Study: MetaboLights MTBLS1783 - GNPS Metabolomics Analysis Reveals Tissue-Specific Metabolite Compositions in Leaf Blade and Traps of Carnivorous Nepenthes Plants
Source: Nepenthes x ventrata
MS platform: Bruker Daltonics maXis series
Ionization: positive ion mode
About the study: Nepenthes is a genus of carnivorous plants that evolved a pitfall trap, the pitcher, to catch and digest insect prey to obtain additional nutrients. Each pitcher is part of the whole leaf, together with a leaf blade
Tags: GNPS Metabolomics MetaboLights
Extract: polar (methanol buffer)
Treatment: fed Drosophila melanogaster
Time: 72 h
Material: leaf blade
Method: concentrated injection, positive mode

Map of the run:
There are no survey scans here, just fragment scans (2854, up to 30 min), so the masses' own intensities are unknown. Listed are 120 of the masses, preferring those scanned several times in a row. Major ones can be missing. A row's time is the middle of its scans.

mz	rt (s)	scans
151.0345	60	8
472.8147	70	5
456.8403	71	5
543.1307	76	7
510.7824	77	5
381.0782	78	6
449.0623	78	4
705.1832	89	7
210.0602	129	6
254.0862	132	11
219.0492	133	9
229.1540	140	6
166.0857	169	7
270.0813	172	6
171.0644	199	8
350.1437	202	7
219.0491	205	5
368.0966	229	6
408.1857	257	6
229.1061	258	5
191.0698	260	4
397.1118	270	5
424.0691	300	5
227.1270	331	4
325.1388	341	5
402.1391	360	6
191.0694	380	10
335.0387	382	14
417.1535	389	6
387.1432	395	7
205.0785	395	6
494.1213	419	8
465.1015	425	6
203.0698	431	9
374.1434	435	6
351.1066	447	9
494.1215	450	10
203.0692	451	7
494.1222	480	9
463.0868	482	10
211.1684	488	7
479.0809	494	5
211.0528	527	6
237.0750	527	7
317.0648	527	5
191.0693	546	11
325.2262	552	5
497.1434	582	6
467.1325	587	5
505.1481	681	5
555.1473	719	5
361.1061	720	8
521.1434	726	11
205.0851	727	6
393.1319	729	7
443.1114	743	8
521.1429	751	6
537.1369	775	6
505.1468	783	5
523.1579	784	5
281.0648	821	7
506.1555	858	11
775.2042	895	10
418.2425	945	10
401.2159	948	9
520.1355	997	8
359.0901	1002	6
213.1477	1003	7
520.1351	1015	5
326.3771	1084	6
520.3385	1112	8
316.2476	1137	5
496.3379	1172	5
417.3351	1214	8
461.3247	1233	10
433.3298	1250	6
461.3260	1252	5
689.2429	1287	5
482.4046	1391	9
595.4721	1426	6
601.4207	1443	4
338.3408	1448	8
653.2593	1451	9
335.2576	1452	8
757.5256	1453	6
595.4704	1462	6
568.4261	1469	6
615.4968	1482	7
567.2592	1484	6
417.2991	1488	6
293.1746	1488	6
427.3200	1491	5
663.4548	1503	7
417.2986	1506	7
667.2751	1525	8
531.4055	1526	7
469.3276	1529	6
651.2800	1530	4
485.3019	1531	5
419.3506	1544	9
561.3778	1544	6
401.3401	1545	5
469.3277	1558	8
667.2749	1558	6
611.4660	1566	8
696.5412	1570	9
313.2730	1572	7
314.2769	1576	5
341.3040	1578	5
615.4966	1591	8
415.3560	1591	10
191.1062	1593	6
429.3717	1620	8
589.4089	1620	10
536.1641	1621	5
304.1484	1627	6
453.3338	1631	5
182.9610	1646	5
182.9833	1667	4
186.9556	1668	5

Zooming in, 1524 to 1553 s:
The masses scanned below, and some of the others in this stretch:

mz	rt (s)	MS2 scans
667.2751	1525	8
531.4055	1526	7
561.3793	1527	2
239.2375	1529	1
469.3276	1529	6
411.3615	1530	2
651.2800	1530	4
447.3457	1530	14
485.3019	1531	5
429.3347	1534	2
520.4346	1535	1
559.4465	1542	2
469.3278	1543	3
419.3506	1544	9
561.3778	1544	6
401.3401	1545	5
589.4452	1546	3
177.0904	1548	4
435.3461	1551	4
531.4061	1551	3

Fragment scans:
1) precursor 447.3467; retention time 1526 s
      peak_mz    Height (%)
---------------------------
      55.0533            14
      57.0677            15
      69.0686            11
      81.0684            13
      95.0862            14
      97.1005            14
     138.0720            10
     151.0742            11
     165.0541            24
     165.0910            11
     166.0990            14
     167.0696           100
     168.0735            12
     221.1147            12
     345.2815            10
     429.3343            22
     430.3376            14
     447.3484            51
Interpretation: Best ion formula, uncertain: C28H47O4+.

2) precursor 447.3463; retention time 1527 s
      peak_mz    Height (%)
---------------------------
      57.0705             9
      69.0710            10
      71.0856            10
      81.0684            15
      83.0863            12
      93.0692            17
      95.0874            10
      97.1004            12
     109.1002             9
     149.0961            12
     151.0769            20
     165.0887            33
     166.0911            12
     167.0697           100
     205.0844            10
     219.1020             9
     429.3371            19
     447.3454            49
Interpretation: The ion is C28H47O4+.

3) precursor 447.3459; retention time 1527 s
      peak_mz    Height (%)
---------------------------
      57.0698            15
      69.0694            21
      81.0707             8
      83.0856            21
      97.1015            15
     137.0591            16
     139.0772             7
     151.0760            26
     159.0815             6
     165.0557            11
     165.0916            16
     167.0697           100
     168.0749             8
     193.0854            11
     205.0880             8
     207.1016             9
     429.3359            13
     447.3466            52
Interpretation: The ion is C28H47O4+.

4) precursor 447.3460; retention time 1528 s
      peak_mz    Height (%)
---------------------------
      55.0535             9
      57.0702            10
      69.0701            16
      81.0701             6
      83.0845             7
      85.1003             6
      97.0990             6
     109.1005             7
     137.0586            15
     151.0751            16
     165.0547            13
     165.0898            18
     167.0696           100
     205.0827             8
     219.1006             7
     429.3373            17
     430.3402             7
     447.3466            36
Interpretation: The ion is C28H47O4+.

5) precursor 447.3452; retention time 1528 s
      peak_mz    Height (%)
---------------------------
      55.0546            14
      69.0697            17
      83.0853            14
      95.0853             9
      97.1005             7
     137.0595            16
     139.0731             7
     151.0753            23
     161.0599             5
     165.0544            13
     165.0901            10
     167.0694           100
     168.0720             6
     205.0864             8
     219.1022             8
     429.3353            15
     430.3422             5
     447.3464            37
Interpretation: The ion is C28H47O4+.

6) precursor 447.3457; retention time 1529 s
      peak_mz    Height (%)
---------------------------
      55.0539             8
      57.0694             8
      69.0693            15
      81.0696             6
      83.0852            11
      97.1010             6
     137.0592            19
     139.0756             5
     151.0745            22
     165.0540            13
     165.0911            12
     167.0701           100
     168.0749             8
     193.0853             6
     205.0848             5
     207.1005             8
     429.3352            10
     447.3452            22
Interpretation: The ion is C28H47O4+.

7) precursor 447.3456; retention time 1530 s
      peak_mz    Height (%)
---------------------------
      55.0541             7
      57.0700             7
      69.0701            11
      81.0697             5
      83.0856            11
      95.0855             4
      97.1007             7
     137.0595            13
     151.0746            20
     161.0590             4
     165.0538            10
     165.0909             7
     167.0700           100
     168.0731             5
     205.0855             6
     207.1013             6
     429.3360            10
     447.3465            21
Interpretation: The ion is C28H47O4+.

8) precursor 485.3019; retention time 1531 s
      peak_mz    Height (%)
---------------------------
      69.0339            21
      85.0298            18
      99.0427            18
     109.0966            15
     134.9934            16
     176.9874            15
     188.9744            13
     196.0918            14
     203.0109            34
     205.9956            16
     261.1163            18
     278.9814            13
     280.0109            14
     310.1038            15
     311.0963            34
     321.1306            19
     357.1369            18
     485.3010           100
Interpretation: Best ion formula, uncertain: C28H46KO4+. Another ion of the same compound would help confirm this. Much of the strong signal is not assigned to this ion.

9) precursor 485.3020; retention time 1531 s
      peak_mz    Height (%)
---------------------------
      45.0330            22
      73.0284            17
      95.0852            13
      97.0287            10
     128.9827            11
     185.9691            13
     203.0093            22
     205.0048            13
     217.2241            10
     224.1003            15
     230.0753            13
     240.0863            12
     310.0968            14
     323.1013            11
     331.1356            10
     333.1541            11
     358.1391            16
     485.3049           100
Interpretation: Best ion formula, uncertain: C28H46KO4+. Another ion of the same compound would help confirm this.

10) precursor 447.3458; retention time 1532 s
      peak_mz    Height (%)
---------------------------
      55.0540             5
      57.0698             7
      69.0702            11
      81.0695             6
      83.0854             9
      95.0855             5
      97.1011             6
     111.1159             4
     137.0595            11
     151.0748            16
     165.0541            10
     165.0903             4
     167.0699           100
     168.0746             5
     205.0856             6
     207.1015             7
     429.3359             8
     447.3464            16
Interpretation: The ion is C28H47O4+.

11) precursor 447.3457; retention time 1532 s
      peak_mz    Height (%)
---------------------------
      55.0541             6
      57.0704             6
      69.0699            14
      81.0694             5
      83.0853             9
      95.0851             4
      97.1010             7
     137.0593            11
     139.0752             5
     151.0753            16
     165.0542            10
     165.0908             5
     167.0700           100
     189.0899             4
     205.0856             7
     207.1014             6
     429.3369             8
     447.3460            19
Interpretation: The ion is C28H47O4+.

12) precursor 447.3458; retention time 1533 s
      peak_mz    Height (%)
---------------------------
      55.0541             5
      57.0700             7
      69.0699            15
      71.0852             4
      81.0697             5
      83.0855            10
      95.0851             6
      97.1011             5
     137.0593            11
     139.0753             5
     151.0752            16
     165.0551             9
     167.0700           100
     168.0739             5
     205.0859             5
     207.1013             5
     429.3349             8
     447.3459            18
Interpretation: The ion is C28H47O4+.

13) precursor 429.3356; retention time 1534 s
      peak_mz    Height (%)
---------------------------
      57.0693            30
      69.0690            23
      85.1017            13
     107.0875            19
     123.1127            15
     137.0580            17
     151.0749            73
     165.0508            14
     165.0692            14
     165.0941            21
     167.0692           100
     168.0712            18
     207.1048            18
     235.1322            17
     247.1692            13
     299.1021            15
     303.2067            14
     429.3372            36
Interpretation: The ion is C28H45O3+.

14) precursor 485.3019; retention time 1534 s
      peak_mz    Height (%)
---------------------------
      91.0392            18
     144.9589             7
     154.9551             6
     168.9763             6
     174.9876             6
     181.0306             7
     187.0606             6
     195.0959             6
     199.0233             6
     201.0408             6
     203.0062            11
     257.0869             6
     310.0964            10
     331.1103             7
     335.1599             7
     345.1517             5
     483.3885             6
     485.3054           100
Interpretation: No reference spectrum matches. No confident formula. Low-mass fragments fit 91.0392 C3H7O3+.

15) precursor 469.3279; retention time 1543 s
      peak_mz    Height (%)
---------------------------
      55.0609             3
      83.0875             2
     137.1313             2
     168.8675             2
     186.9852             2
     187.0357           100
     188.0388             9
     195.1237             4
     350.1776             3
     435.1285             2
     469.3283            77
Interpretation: The ion is C28H46NaO4+. Another ion of the same compound would help confirm this.

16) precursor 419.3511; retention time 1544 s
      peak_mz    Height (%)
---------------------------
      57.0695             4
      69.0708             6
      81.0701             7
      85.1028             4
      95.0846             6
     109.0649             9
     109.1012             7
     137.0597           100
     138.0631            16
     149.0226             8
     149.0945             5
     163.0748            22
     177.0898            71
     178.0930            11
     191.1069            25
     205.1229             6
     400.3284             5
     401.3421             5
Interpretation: The ion is C27H47O3+. Likely class: Prenol lipids.

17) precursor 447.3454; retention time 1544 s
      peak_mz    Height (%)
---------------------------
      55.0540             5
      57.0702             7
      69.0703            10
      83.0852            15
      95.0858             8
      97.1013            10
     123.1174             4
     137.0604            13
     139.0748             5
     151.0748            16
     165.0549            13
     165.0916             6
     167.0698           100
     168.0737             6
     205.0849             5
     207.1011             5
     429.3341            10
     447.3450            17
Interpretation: The ion is C28H47O4+.

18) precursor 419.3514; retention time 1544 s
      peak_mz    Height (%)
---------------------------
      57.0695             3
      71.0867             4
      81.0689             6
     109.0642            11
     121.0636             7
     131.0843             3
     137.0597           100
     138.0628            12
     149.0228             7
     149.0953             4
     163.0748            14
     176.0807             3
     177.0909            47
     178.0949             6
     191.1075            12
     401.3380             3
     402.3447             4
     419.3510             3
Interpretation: Likely formula C27H46O3 ([M+H]+, ion C27H47O3+).
Ranked candidates for C27H46O3 [M+H]+: Cc1cc(O)cc2c1OC(C)(CCCC(C)CCCC(C)CCCC(C)CO)CC2 49%; other 51%

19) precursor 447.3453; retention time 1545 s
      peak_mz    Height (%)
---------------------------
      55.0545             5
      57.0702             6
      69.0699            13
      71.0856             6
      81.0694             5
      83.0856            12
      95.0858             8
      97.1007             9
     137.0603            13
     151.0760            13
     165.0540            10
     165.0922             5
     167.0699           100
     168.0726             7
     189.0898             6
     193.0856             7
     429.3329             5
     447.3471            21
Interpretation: The ion is C28H47O4+.

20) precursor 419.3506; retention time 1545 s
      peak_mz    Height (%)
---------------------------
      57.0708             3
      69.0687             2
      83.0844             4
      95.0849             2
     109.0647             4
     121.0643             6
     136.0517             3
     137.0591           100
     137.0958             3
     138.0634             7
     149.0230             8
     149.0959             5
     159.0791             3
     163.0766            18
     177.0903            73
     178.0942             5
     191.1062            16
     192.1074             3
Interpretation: The ion is C27H47O3+.

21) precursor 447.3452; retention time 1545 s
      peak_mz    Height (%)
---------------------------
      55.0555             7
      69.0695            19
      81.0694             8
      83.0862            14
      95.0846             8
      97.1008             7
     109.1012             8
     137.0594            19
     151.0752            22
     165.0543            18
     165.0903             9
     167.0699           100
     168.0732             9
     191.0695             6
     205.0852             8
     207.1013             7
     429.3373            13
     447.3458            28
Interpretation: The ion is C28H47O4+.

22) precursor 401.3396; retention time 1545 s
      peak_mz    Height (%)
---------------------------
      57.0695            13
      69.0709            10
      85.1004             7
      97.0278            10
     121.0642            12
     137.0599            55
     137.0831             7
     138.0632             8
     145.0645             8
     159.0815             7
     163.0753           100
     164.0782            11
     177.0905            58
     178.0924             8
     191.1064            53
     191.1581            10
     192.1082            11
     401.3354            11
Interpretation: Appears at about the same time as scan 18, and the two masses fit one molecule, C27H46O3, as [M+H]+ there and [M+H-H2O]+ here. The ion is then C27H45O2+.

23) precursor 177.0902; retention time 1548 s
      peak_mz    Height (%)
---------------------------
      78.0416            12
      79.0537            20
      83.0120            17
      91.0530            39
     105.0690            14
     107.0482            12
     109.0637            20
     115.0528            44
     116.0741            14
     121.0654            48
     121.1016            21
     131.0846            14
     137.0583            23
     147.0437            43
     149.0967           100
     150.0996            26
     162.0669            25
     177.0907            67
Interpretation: The ion is C11H13O2+.
Ranked candidates for C11H12O2 [M+H]+: 3-(4-methoxyphenyl)-2-methylprop-2-enal, COc1ccc(C=C(C)C=O)cc1 25%; 7-Methoxy-3,4-dihydro-1(2H)-naphthalenone, COc1ccc2c(c1)C(=O)CCC2 18%; 2-(furan-3-yl)-5-methylcyclopentene-1-carbaldehyde, CC1CCC(c2ccoc2)=C1C=O 4%; other 53%

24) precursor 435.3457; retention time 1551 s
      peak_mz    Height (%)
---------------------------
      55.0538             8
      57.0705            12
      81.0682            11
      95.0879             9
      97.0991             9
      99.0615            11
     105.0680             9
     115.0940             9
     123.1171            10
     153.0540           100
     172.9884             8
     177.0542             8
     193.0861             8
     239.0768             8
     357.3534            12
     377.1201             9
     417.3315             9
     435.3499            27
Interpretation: The ion is C27H47O4+.

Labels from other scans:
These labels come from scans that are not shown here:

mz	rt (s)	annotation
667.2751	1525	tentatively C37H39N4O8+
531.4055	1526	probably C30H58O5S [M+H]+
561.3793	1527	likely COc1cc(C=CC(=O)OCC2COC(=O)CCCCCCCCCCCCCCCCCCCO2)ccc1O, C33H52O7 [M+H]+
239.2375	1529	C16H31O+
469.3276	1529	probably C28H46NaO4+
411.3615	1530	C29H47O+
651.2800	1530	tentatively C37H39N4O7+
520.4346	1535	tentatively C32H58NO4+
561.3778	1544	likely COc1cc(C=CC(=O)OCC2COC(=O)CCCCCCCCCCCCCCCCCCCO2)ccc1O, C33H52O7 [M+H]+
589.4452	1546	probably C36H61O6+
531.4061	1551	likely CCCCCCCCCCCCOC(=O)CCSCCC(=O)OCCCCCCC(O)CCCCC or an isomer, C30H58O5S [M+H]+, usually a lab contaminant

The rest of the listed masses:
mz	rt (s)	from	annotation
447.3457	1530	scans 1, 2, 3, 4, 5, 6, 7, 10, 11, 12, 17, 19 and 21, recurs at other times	tentatively C28H47O4+ (perhaps background, or a peak's tail)
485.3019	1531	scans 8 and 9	tentatively C28H46KO4+ (the spectrum may be mixed)
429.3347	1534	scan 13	C28H45O3+
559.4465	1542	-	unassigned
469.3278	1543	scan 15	probably C28H46NaO4+
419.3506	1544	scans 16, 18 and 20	probably C27H46O3 [M+H]+
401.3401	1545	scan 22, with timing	probably [M+H-H2O]+ of the molecule that gives 419.3506 (C27H46O3)
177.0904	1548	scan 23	C11H13O2+
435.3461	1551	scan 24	C27H47O4+

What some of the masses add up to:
- At 1544 s, 2 masses probably come from one molecule, C27H46O3: 419.3506 [M+H]+ and 401.3401 [M+H-H2O]+.